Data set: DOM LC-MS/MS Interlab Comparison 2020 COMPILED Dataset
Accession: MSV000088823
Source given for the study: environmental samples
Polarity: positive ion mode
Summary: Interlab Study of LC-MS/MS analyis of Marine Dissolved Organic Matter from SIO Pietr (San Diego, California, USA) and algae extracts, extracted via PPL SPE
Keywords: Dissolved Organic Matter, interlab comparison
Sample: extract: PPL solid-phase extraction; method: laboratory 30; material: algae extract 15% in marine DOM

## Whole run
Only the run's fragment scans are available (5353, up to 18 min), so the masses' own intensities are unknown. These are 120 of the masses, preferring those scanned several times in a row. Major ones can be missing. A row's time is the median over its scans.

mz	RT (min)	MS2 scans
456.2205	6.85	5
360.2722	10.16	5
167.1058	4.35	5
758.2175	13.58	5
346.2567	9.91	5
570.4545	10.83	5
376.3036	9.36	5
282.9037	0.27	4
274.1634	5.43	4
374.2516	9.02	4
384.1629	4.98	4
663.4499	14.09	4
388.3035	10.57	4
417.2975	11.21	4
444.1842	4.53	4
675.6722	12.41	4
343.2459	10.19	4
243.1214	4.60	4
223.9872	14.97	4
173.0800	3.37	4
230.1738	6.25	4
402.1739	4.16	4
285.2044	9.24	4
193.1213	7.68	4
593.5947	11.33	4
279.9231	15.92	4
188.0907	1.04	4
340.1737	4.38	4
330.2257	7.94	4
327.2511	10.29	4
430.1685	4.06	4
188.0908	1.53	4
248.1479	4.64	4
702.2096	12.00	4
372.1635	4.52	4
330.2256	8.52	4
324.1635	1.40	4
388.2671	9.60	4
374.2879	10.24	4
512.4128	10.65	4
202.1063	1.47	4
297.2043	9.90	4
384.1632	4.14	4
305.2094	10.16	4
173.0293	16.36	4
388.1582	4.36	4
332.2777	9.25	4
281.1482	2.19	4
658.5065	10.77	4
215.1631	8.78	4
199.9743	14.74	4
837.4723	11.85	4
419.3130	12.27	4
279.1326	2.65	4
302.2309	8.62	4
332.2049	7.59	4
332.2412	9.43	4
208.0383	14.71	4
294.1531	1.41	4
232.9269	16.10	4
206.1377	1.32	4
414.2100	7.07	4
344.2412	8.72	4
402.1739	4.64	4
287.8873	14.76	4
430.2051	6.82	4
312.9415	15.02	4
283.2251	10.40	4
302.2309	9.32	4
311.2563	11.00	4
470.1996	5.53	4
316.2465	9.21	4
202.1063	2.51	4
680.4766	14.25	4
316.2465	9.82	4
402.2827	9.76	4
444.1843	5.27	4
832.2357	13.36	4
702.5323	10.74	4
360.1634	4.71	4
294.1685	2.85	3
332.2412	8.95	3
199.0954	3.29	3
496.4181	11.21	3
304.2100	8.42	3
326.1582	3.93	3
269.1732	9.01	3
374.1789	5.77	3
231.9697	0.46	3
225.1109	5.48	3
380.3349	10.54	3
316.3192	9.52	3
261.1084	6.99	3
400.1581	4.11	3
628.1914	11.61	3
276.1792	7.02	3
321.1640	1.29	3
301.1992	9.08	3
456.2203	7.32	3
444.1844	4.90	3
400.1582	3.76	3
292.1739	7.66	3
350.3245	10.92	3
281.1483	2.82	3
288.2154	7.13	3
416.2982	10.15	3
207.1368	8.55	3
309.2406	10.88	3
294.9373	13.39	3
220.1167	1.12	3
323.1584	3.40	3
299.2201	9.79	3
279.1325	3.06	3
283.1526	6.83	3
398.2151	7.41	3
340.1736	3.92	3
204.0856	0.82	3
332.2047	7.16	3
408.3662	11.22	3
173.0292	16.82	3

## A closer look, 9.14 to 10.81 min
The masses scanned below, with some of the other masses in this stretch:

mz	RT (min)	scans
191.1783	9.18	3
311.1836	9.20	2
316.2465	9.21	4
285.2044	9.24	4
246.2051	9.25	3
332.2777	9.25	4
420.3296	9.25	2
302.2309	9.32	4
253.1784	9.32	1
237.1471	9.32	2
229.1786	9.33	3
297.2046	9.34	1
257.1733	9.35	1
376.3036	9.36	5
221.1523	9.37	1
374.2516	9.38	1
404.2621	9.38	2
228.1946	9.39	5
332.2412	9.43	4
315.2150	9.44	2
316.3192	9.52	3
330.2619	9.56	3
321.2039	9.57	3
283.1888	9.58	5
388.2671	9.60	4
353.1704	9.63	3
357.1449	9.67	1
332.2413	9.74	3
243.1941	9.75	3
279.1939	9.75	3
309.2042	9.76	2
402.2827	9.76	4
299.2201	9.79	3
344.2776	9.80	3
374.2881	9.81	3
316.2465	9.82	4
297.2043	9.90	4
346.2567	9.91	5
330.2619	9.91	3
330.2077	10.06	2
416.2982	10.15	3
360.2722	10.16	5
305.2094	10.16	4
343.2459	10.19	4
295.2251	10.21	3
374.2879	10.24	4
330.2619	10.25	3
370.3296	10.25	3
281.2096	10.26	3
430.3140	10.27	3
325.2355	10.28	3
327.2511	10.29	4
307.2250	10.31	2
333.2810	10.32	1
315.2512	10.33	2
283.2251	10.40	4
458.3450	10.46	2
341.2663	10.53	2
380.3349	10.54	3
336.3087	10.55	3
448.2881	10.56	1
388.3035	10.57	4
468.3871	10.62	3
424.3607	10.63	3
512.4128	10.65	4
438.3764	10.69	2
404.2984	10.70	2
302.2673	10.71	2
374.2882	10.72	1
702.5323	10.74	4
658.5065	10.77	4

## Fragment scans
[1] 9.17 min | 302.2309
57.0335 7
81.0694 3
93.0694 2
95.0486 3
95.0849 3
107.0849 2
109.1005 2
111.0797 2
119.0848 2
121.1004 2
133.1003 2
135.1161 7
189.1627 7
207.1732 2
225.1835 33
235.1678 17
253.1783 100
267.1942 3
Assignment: Composition C16H32NO4+; not identified further. Confidence 1.00.
Annotated peaks: 57.0335: C3H5O+; 135.1161: C10H15+; 189.1627: C14H21+; 225.1835: C14H25O2+ (loss of C2H7NO2); 235.1678: C15H23O2+; 253.1783: C15H25O3+

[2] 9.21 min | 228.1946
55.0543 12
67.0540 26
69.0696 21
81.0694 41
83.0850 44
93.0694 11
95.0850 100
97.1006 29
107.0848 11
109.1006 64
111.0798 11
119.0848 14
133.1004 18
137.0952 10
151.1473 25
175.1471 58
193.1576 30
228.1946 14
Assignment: Composition C13H26NO2+; not identified further. Confidence 1.00. Class: Fatty Acyls.
Annotated peaks: 55.0543: C4H7+ (loss of C9H19NO2); 67.0540: C5H7+ (loss of C8H19NO2); 69.0696: C5H9+ (loss of C8H17NO2); 81.0694: C6H9+ (loss of C7H17NO2); 83.0850: C6H11+ (loss of C7H15NO2); 93.0694: C7H9+; 95.0850: C7H11+ (loss of C6H15NO2); 97.1006: C7H13+ (loss of C6H13NO2); 107.0848: C8H11+; 109.1006: C8H13+ (loss of C5H13NO2); 111.0798: C7H11O+ (loss of C6H15NO); 119.0848: C9H11+; 133.1004: C10H13+; 151.1473: C11H19+ (loss of C2H7NO2); 175.1471: C13H19+ (loss of 2 H2O + NH3); 193.1576: C13H21O+ (loss of H2O + NH3); 228.1946: C13H26NO2+ (precursor)

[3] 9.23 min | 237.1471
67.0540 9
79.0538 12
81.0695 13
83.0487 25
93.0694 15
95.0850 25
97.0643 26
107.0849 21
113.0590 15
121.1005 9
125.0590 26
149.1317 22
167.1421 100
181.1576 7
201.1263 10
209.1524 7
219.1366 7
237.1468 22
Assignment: Composition C14H21O3+; not identified further. Possibly formed in the source. Confidence 1.00.
Annotated peaks: 67.0540: C5H7+ (loss of C9H14O3); 79.0538: C6H7+ (loss of C8H14O3); 81.0695: C6H9+ (loss of C8H12O3); 83.0487: C5H7O+ (loss of C9H14O2); 93.0694: C7H9+ (loss of C7H12O3); 95.0850: C7H11+ (loss of C7H10O3); 97.0643: C6H9O+ (loss of C8H12O2); 107.0849: C8H11+ (loss of C6H10O3); 113.0590: C6H9O2+ (loss of C8H12O); 121.1005: C9H13+ (loss of C5H8O3); 125.0590: C7H9O2+ (loss of C7H12O); 149.1317: C11H17+ (loss of C3H4O3); 167.1421: C11H19O+ (loss of C3H2O2); 181.1576: C12H21O+ (loss of C2O2); 201.1263: C14H17O+ (loss of 2 H2O); 209.1524: C13H21O2+ (loss of CO); 219.1366: C14H19O2+ (loss of H2O); 237.1468: C14H21O3+ (precursor)

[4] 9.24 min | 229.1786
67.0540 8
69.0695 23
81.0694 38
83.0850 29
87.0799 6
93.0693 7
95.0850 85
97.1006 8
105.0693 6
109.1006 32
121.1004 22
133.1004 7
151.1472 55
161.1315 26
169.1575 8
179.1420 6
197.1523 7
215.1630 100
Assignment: Likely formula C13H24O3 ([M+H]+, ion C13H25O3+). Confidence 0.99. Class: Fatty Acyls.
Annotated peaks: 67.0540: C5H7+ (loss of C8H18O3); 69.0695: C5H9+ (loss of C8H16O3); 81.0694: C6H9+ (loss of C7H16O3); 83.0850: C6H11+ (loss of C7H14O3); 87.0799: C5H11O+ (loss of C8H14O2); 93.0693: C7H9+; 95.0850: C7H11+ (loss of C6H14O3); 97.1006: C7H13+ (loss of C6H12O3); 105.0693: C8H9+; 109.1006: C8H13+ (loss of C5H12O3); 121.1004: C9H13+; 133.1004: C10H13+; 151.1472: C11H19+ (loss of C2H6O3); 161.1315: C12H17+; 169.1575: C11H21O+ (loss of C2H4O2); 179.1420: C12H19O+; 197.1523: C12H21O2+ (loss of CH4O); 215.1630: C12H23O3+ (loss of CH2)

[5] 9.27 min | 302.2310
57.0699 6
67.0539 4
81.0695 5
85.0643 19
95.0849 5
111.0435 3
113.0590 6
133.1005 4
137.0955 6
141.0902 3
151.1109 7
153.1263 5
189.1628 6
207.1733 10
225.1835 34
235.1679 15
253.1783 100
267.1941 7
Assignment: Composition C16H32NO4+; not identified further. Confidence 1.00.
Annotated peaks: 57.0699: C4H9+; 81.0695: C6H9+; 85.0643: C5H9O+; 95.0849: C7H11+; 113.0590: C6H9O2+ (loss of C10H23NO2); 137.0955: C9H13O+; 151.1109: C10H15O+; 153.1263: C10H17O+ (loss of C6H15NO3); 189.1628: C14H21+; 207.1733: C14H23O+; 225.1835: C14H25O2+ (loss of C2H7NO2); 235.1679: C15H23O2+; 253.1783: C15H25O3+; 267.1941: C16H27O3+ (loss of H2O + NH3)

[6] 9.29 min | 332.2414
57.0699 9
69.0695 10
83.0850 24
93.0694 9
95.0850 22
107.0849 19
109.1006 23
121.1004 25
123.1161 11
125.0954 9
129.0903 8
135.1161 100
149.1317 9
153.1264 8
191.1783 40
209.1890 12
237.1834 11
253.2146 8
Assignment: Composition C17H34NO5+; not identified further. Confidence 1.00.
Annotated peaks: 57.0699: C4H9+; 69.0695: C5H9+; 83.0850: C6H11+; 93.0694: C7H9+; 95.0850: C7H11+; 107.0849: C8H11+; 109.1006: C8H13+; 121.1004: C9H13+; 123.1161: C9H15+; 125.0954: C8H13O+; 129.0903: C7H13O2+; 135.1161: C10H15+; 149.1317: C11H17+; 153.1264: C10H17O+ (loss of C7H17NO4); 191.1783: C14H23+; 209.1890: C14H25O+ (loss of C3H9NO4); 237.1834: C15H25O2+; 253.2146: C16H29O2+ (loss of CH5NO3)

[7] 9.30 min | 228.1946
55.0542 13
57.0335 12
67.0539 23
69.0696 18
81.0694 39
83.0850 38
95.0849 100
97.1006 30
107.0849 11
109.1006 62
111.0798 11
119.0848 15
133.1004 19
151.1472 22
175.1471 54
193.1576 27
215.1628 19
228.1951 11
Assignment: Composition C13H26NO2+; not identified further. Confidence 1.00. Class: Fatty Acyls.
Annotated peaks: 55.0542: C4H7+ (loss of C9H19NO2); 57.0335: C3H5O+ (loss of C10H21NO); 67.0539: C5H7+ (loss of C8H19NO2); 69.0696: C5H9+ (loss of C8H17NO2); 81.0694: C6H9+ (loss of C7H17NO2); 83.0850: C6H11+ (loss of C7H15NO2); 95.0849: C7H11+ (loss of C6H15NO2); 97.1006: C7H13+ (loss of C6H13NO2); 107.0849: C8H11+; 109.1006: C8H13+ (loss of C5H13NO2); 111.0798: C7H11O+ (loss of C6H15NO); 119.0848: C9H11+; 133.1004: C10H13+; 151.1472: C11H19+ (loss of C2H7NO2); 175.1471: C13H19+ (loss of 2 H2O + NH3); 193.1576: C13H21O+ (loss of H2O + NH3); 228.1951: C13H26NO2+ (precursor)

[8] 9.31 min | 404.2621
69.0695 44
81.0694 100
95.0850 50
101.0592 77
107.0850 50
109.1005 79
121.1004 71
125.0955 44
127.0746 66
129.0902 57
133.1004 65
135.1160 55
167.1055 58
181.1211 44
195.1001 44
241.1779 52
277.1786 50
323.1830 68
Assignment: Likely formula C20H34O7 ([M+NH4]+, ion C20H38NO7+). Confidence 0.97.
Annotated peaks: 69.0695: C5H9+; 81.0694: C6H9+; 95.0850: C7H11+; 101.0592: C5H9O2+; 107.0850: C8H11+; 109.1005: C8H13+; 121.1004: C9H13+; 125.0955: C8H13O+; 127.0746: C7H11O2+; 129.0902: C7H13O2+; 133.1004: C10H13+; 135.1160: C10H15+; 167.1055: C10H15O2+; 181.1211: C11H17O2+; 195.1001: C11H15O3+; 241.1779: C14H25O3+ (loss of C6H13NO4); 277.1786: C17H25O3+; 323.1830: C18H27O5+

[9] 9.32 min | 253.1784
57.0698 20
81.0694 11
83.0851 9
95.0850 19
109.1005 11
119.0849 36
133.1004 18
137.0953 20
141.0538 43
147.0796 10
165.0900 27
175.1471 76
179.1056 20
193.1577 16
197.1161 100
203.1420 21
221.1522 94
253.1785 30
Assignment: Level 3: related to the [M+H]+ ion of Methyl jasmonate, CCC=CCC1C(=O)CCC1CC(=O)OC, with +C2H4 (+28.0313 Da). 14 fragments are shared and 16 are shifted. That gives C15H24O3 ([M+H]+). The link is tentative.
Annotated peaks: 57.0698: C4H9+ (loss of C11H16O3); 81.0694: C6H9+ (loss of C9H16O3); 83.0851: C6H11+ (loss of C9H14O3); 95.0850: C7H11+ (loss of C8H14O3); 109.1005: C8H13+ (loss of C7H12O3); 119.0849: C9H11+ (loss of C6H14O3); 133.1004: C10H13+ (loss of C5H12O3); 137.0953: C9H13O+ (loss of C6H12O2); 165.0900: C10H13O2+ (loss of C5H12O); 175.1471: C13H19+ (loss of C2H6O3); 179.1056: C11H15O2+ (loss of C4H10O); 193.1577: C13H21O+ (loss of C2H4O2); 197.1161: C11H17O3+ (loss of C4H8); 203.1420: C14H19O+; 221.1522: C14H21O2+ (loss of CH4O); 253.1785: C15H25O3+ (precursor)

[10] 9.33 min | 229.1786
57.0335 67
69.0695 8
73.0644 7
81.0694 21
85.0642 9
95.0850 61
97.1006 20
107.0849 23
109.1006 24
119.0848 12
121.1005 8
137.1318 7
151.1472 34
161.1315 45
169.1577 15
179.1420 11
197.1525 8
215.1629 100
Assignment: Composition C13H25O3+; not identified further. Confidence 1.00. Class: Fatty Acyls.
Annotated peaks: 57.0335: C3H5O+ (loss of C10H20O2); 69.0695: C5H9+ (loss of C8H16O3); 73.0644: C4H9O+ (loss of C9H16O2); 81.0694: C6H9+ (loss of C7H16O3); 85.0642: C5H9O+ (loss of C8H16O2); 95.0850: C7H11+ (loss of C6H14O3); 97.1006: C7H13+ (loss of C6H12O3); 107.0849: C8H11+; 109.1006: C8H13+ (loss of C5H12O3); 119.0848: C9H11+; 121.1005: C9H13+; 137.1318: C10H17+ (loss of C3H8O3); 151.1472: C11H19+ (loss of C2H6O3); 161.1315: C12H17+; 169.1577: C11H21O+ (loss of C2H4O2); 179.1420: C12H19O+; 197.1525: C12H21O2+ (loss of CH4O); 215.1629: C12H23O3+ (loss of CH2)

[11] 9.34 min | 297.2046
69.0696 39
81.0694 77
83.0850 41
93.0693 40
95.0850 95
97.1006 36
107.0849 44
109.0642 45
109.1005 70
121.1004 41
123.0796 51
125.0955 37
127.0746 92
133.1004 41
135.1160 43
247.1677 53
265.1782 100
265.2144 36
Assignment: Composition C17H29O4+; not identified further. Confidence 0.98.
Annotated peaks: 69.0696: C5H9+; 81.0694: C6H9+; 83.0850: C6H11+; 93.0693: C7H9+; 95.0850: C7H11+; 97.1006: C7H13+; 107.0849: C8H11+ (loss of C9H18O4); 109.0642: C7H9O+ (loss of C10H20O3); 109.1005: C8H13+ (loss of C9H16O4); 121.1004: C9H13+ (loss of C8H16O4); 123.0796: C8H11O+ (loss of C9H18O3); 125.0955: C8H13O+ (loss of C9H16O3); 127.0746: C7H11O2+ (loss of C10H18O2); 133.1004: C10H13+ (loss of C7H16O4); 135.1160: C10H15+ (loss of C7H14O4); 247.1677: C16H23O2+; 265.1782: C16H25O3+ (loss of CH4O)

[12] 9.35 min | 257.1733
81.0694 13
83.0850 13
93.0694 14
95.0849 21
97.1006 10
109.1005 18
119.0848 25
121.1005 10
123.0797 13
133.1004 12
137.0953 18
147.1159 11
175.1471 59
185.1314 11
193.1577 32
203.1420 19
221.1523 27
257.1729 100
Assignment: Composition C14H25O4+; not identified further. Confidence 1.00. Class: Fatty Acyls.
Annotated peaks: 81.0694: C6H9+ (loss of C8H16O4); 83.0850: C6H11+ (loss of C8H14O4); 93.0694: C7H9+ (loss of C7H16O4); 95.0849: C7H11+ (loss of C7H14O4); 97.1006: C7H13+ (loss of C7H12O4); 109.1005: C8H13+ (loss of C6H12O4); 119.0848: C9H11+; 121.1005: C9H13+ (loss of C5H12O4); 123.0797: C8H11O+ (loss of C6H14O3); 133.1004: C10H13+; 137.0953: C9H13O+ (loss of C5H12O3); 147.1159: C11H15+; 175.1471: C13H19+; 185.1314: C14H17+; 193.1577: C13H21O+ (loss of CH2O2 + H2O); 203.1420: C14H19O+ (loss of 3 H2O); 221.1523: C14H21O2+ (loss of 2 H2O); 257.1729: C14H25O4+ (precursor)

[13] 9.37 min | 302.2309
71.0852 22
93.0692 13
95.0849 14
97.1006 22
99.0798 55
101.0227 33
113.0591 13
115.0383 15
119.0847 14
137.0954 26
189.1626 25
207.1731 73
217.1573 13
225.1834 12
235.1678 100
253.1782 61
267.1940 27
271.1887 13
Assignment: Composition C16H32NO4+; not identified further. Confidence 1.00.
Annotated peaks: 71.0852: C5H11+; 93.0692: C7H9+; 95.0849: C7H11+; 97.1006: C7H13+; 99.0798: C6H11O+; 101.0227: C4H5O3+; 113.0591: C6H9O2+ (loss of C10H23NO2); 115.0383: C5H7O3+ (loss of C11H25NO); 119.0847: C9H11+; 137.0954: C9H13O+; 189.1626: C14H21+; 207.1731: C14H23O+; 217.1573: C15H21O+; 225.1834: C14H25O2+ (loss of C2H7NO2); 235.1678: C15H23O2+; 253.1782: C15H25O3+; 267.1940: C16H27O3+ (loss of H2O + NH3); 271.1887: C15H27O4+ (loss of CH5N)

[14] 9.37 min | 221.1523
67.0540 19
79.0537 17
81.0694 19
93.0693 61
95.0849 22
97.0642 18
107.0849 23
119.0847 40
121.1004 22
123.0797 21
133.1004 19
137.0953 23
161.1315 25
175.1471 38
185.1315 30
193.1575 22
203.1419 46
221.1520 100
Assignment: Composition C14H21O2+; not identified further. Confidence 1.00.
Annotated peaks: 67.0540: C5H7+ (loss of C9H14O2); 79.0537: C6H7+ (loss of C8H14O2); 81.0694: C6H9+ (loss of C8H12O2); 93.0693: C7H9+ (loss of C7H12O2); 95.0849: C7H11+ (loss of C7H10O2); 97.0642: C6H9O+ (loss of C8H12O); 107.0849: C8H11+ (loss of C6H10O2); 119.0847: C9H11+ (loss of C5H10O2); 121.1004: C9H13+ (loss of C5H8O2); 123.0797: C8H11O+ (loss of C6H10O); 133.1004: C10H13+ (loss of C4H8O2); 137.0953: C9H13O+ (loss of C5H8O); 161.1315: C12H17+ (loss of C2H4O2); 175.1471: C13H19+ (loss of CH2O2); 185.1315: C14H17+ (loss of 2 H2O); 193.1575: C13H21O+ (loss of CO); 203.1419: C14H19O+ (loss of H2O); 221.1520: C14H21O2+ (precursor)

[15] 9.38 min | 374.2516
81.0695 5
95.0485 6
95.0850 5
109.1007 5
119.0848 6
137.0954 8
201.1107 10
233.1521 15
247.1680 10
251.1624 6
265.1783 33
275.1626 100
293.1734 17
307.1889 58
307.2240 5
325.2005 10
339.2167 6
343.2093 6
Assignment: Likely formula C19H32O6 ([M+NH4]+, ion C19H36NO6+). Confidence 0.97.
Annotated peaks: 81.0695: C6H9+; 95.0485: C6H7O+; 95.0850: C7H11+; 109.1007: C8H13+; 119.0848: C9H11+; 137.0954: C9H13O+; 201.1107: C10H17O4+ (loss of C9H19NO2); 247.1680: C16H23O2+; 265.1783: C16H25O3+; 275.1626: C17H23O3+; 293.1734: C17H25O4+; 307.1889: C18H27O4+; 343.2093: C18H31O6+ (loss of CH5N)

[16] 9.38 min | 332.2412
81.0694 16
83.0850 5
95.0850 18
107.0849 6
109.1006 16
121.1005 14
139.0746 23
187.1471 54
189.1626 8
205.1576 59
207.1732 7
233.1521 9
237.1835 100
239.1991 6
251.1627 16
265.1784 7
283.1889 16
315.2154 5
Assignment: Composition C17H34NO5+; not identified further. Confidence 1.00.
Annotated peaks: 81.0694: C6H9+; 83.0850: C6H11+; 95.0850: C7H11+; 107.0849: C8H11+; 109.1006: C8H13+; 121.1005: C9H13+; 139.0746: C8H11O2+; 187.1471: C14H19+; 189.1626: C14H21+; 205.1576: C14H21O+; 207.1732: C14H23O+; 233.1521: C15H21O2+; 237.1835: C15H25O2+; 239.1991: C15H27O2+ (loss of C2H7NO3); 251.1627: C15H23O3+; 265.1784: C16H25O3+; 283.1889: C16H27O4+; 315.2154: C17H31O5+ (loss of NH3)

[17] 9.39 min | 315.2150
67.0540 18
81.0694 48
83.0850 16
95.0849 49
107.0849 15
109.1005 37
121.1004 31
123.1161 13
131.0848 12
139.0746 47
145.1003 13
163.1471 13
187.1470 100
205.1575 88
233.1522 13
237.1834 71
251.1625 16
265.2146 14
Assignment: Likely formula C17H30O5 ([M+H]+, ion C17H31O5+). Confidence 0.99.
Annotated peaks: 67.0540: C5H7+; 81.0694: C6H9+; 83.0850: C6H11+; 95.0849: C7H11+; 107.0849: C8H11+; 109.1005: C8H13+; 121.1004: C9H13+ (loss of C8H18O5); 123.1161: C9H15+ (loss of C8H16O5); 131.0848: C10H11+; 139.0746: C8H11O2+ (loss of C9H20O3); 145.1003: C11H13+; 163.1471: C12H19+ (loss of C5H12O5); 187.1470: C14H19+; 205.1575: C14H21O+; 233.1522: C15H21O2+; 237.1834: C15H25O2+ (loss of C2H6O3); 251.1625: C15H23O3+

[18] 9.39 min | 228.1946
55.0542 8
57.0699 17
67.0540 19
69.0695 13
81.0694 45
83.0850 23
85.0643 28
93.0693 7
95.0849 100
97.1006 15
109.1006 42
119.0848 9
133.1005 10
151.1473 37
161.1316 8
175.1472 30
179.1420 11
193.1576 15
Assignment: Composition C13H26NO2+; not identified further. Confidence 1.00.
Annotated peaks: 55.0542: C4H7+ (loss of C9H19NO2); 57.0699: C4H9+ (loss of C9H17NO2); 67.0540: C5H7+ (loss of C8H19NO2); 69.0695: C5H9+ (loss of C8H17NO2); 81.0694: C6H9+ (loss of C7H17NO2); 83.0850: C6H11+ (loss of C7H15NO2); 85.0643: C5H9O+ (loss of C8H17NO); 93.0693: C7H9+; 95.0849: C7H11+ (loss of C6H15NO2); 97.1006: C7H13+ (loss of C6H13NO2); 109.1006: C8H13+ (loss of C5H13NO2); 119.0848: C9H11+; 133.1005: C10H13+; 151.1473: C11H19+ (loss of C2H7NO2); 161.1316: C12H17+; 175.1472: C13H19+ (loss of 2 H2O + NH3); 179.1420: C12H19O+; 193.1576: C13H21O+ (loss of H2O + NH3)

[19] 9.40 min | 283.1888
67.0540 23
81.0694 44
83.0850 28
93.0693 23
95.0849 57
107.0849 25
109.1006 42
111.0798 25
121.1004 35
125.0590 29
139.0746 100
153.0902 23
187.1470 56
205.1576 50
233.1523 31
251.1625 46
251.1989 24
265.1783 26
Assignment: Composition C16H27O4+; not identified further. Confidence 1.00.
Annotated peaks: 67.0540: C5H7+; 81.0694: C6H9+; 83.0850: C6H11+; 93.0693: C7H9+ (loss of C9H18O4); 95.0849: C7H11+ (loss of C9H16O4); 107.0849: C8H11+ (loss of C8H16O4); 109.1006: C8H13+ (loss of C8H14O4); 111.0798: C7H11O+ (loss of C9H16O3); 121.1004: C9H13+ (loss of C7H14O4); 125.0590: C7H9O2+ (loss of C9H18O2); 139.0746: C8H11O2+ (loss of C8H16O2); 153.0902: C9H13O2+ (loss of C7H14O2); 187.1470: C14H19+; 205.1576: C14H21O+ (loss of C2H6O3); 233.1523: C15H21O2+; 251.1625: C15H23O3+ (loss of CH4O); 265.1783: C16H25O3+ (loss of H2O)

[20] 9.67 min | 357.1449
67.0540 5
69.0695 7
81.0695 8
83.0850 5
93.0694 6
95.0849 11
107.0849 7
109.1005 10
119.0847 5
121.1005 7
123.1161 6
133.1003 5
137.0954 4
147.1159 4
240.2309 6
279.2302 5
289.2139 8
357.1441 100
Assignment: Small ions: 147.1159 C11H15+, 137.0954 C9H13O+, 133.1003 C10H13+, 123.1161 C9H15+, 121.1005 C9H13+, 119.0847 C9H11+, 109.1005 C8H13+, 107.0849 C8H11+, 95.0849 C7H11+, 93.0694 C7H9+, 83.0850 C6H11+, 81.0695 C6H9+, 69.0695 C5H9+, 67.0540 C5H7+.

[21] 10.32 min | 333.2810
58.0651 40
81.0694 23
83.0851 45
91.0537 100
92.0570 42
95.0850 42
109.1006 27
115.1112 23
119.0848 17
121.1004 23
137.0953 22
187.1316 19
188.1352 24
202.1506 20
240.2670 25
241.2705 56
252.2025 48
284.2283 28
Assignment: Composition C18H38NO4+; not identified further. What was isolated is the M+1 isotope of that ion. Confidence 0.97.

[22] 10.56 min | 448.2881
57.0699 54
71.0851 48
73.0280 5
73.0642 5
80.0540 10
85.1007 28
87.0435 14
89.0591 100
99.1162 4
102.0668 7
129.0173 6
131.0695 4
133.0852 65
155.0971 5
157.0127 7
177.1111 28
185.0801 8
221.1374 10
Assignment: Tentative composition C22H42NO8+. Confidence 0.56.
Annotated peaks: 57.0699: C4H9+; 71.0851: C5H11+; 73.0280: C3H5O2+; 73.0642: C4H9O+; 85.1007: C6H13+; 87.0435: C4H7O2+; 89.0591: C4H9O2+; 99.1162: C7H15+; 129.0173: C5H5O4+; 131.0695: C6H11O3+; 133.0852: C6H13O3+; 157.0127: C6H5O5+; 177.1111: C8H17O4+; 185.0801: C9H13O4+; 221.1374: C10H21O5+

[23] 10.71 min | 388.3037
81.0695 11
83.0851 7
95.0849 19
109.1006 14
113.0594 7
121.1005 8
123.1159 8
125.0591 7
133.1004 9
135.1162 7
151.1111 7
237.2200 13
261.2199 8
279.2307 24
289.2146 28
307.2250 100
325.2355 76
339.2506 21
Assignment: Composition C21H42NO5+; not identified further. Confidence 1.00.
Annotated peaks: 81.0695: C6H9+; 83.0851: C6H11+; 95.0849: C7H11+; 109.1006: C8H13+; 113.0594: C6H9O2+; 121.1005: C9H13+; 123.1159: C9H15+; 125.0591: C7H9O2+; 133.1004: C10H13+; 135.1162: C10H15+; 151.1111: C10H15O+; 237.2200: C16H29O+ (loss of C5H13NO4); 261.2199: C18H29O+; 279.2307: C18H31O2+; 289.2146: C19H29O2+; 307.2250: C19H31O3+; 325.2355: C19H33O4+; 339.2506: C20H35O4+

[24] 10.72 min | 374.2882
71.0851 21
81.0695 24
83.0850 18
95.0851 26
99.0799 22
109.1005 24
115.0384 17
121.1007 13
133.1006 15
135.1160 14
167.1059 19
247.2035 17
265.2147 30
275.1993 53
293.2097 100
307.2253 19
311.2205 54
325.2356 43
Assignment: Composition C20H40NO5+; not identified further. Confidence 1.00.
Annotated peaks: 71.0851: C5H11+; 81.0695: C6H9+; 83.0850: C6H11+; 95.0851: C7H11+; 99.0799: C6H11O+; 109.1005: C8H13+; 115.0384: C5H7O3+; 121.1007: C9H13+; 133.1006: C10H13+; 135.1160: C10H15+; 167.1059: C10H15O2+; 247.2035: C17H27O+; 265.2147: C17H29O2+; 275.1993: C18H27O2+; 293.2097: C18H29O3+; 307.2253: C19H31O3+; 311.2205: C18H31O4+; 325.2356: C19H33O4+

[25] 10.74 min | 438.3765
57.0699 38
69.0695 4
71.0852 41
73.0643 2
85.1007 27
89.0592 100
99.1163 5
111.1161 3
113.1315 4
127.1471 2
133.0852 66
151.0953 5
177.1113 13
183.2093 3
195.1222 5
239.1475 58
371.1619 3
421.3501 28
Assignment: Likely formula C23H48O6 ([M+NH4]+, ion C23H52NO6+). Confidence 0.99. Class: Organooxygen compounds.
Annotated peaks: 57.0699: C4H9+; 69.0695: C5H9+; 71.0852: C5H11+; 85.1007: C6H13+; 99.1163: C7H15+; 151.0953: C6H15O4+; 195.1222: C8H19O5+; 239.1475: C10H23O6+ (loss of C13H29N); 421.3501: C23H49O6+ (loss of NH3)

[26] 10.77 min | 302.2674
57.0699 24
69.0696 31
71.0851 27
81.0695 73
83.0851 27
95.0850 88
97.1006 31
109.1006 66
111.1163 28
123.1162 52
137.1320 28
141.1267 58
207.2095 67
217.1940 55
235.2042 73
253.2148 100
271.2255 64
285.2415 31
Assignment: Likely formula C17H32O3 ([M+NH4]+, ion C17H36NO3+). Confidence 0.98.
Annotated peaks: 57.0699: C4H9+; 69.0696: C5H9+; 71.0851: C5H11+; 81.0695: C6H9+; 83.0851: C6H11+; 95.0850: C7H11+; 97.1006: C7H13+; 109.1006: C8H13+; 111.1163: C8H15+ (loss of C9H21NO3); 123.1162: C9H15+; 137.1320: C10H17+; 141.1267: C9H17O+ (loss of C8H19NO2); 207.2095: C15H27+; 217.1940: C16H25+; 235.2042: C16H27O+; 253.2148: C16H29O2+; 271.2255: C16H31O3+ (loss of CH5N); 285.2415: C17H33O3+ (loss of NH3)

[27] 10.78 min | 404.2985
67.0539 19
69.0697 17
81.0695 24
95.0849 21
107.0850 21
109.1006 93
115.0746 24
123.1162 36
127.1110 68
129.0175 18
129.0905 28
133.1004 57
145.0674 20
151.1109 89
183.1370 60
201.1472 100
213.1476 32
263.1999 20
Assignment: Likely formula C21H38O6 ([M+NH4]+, ion C21H42NO6+). Confidence 0.98.
Annotated peaks: 67.0539: C5H7+; 69.0697: C5H9+; 81.0695: C6H9+; 95.0849: C7H11+; 107.0850: C8H11+; 109.1006: C8H13+; 115.0746: C6H11O2+; 123.1162: C9H15+; 127.1110: C8H15O+; 129.0175: C5H5O4+; 129.0905: C7H13O2+; 133.1004: C10H13+; 151.1109: C10H15O+; 183.1370: C11H19O2+; 201.1472: C11H21O3+; 213.1476: C12H21O3+ (loss of C9H21NO3)

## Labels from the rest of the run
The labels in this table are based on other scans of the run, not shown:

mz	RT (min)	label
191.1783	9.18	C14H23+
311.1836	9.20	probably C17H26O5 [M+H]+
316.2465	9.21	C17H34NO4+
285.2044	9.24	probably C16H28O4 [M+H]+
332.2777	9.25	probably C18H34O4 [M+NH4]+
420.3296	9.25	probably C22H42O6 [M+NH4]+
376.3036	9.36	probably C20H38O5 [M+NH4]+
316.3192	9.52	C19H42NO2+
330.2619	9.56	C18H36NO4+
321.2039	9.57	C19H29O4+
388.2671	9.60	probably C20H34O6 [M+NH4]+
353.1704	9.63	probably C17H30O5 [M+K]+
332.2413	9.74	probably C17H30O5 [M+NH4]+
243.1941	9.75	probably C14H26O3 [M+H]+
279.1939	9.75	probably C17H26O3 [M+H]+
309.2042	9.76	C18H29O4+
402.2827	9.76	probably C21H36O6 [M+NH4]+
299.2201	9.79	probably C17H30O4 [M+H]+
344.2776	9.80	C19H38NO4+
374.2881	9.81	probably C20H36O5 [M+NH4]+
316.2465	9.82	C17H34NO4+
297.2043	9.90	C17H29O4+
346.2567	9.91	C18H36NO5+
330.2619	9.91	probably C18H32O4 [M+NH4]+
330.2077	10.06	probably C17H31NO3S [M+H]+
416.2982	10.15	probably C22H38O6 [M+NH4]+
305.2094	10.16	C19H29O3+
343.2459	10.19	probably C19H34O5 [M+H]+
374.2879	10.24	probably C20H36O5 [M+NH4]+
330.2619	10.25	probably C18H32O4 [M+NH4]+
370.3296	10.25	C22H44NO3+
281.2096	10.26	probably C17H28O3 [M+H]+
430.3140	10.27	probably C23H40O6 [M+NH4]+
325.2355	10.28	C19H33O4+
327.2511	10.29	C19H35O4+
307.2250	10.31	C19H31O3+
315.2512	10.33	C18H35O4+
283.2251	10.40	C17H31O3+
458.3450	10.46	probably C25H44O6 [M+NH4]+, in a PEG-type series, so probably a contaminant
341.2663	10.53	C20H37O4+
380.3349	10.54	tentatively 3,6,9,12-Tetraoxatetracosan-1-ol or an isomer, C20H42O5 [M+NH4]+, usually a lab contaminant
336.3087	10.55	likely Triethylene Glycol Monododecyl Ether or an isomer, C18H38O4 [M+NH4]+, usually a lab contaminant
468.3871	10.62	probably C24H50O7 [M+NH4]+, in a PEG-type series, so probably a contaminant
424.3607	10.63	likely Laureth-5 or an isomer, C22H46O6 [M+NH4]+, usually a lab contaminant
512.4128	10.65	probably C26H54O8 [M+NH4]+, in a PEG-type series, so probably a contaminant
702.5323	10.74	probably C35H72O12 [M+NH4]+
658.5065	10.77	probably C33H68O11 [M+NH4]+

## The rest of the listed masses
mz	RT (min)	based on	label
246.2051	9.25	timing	probably [M+NH4]+ of the molecule that gives 229.1786 (C13H24O3)
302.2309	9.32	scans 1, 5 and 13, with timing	probably [M+NH4]+ of the molecule that gives 285.2044 (C16H28O4)
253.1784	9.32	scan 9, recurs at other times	probably C15H24O3 [M+H]+ (perhaps background, or a peak's tail)
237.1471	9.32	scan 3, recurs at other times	C14H21O3+ (perhaps background, or a peak's tail)
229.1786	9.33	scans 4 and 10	probably C13H24O3 [M+H]+
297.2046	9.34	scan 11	C17H29O4+
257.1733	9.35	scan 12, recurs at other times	C14H25O4+ (perhaps background, or a peak's tail)
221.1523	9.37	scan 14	C14H21O2+
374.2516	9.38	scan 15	probably C19H32O6 [M+NH4]+
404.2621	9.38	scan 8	probably C20H34O7 [M+NH4]+
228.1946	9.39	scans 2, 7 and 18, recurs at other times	C13H26NO2+ (perhaps background, or a peak's tail)
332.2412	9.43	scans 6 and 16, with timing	probably [M+NH4]+ of the molecule that gives 315.2150 (C17H30O5)
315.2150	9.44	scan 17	probably C17H30O5 [M+H]+
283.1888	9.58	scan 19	C16H27O4+
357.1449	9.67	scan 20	unlabelled
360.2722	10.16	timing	probably [M+NH4]+ of the molecule that gives 343.2459 (C19H34O5)
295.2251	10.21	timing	probably [M+H-H2O]+ of the molecule that gives 330.2619 (C18H32O4)
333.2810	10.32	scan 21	perhaps an isotope peak of C18H38NO4+
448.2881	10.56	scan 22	tentatively C22H42NO8+
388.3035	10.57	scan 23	C21H42NO5+
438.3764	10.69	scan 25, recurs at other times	probably C23H48O6 [M+NH4]+ (perhaps background, or a peak's tail)
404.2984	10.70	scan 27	probably C21H38O6 [M+NH4]+
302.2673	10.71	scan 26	probably C17H32O3 [M+NH4]+
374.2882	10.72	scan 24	C20H40NO5+

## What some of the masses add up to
- At 9.24 min, 2 masses probably come from one molecule, C16H28O4: 285.2044 [M+H]+ and 302.2309 [M+NH4]+.
- At 9.33 min, 2 masses probably come from one molecule, C13H24O3: 229.1786 [M+H]+ and 246.2051 [M+NH4]+.
- At 9.44 min, 2 masses probably come from one molecule, C17H30O5: 315.2150 [M+H]+ and 332.2412 [M+NH4]+.
- At 10.19 min, 2 masses probably come from one molecule, C19H34O5: 343.2459 [M+H]+ and 360.2722 [M+NH4]+.
- At 10.25 min, 2 masses probably come from one molecule, C18H32O4: 330.2619 [M+NH4]+ and 295.2251 [M+H-H2O]+.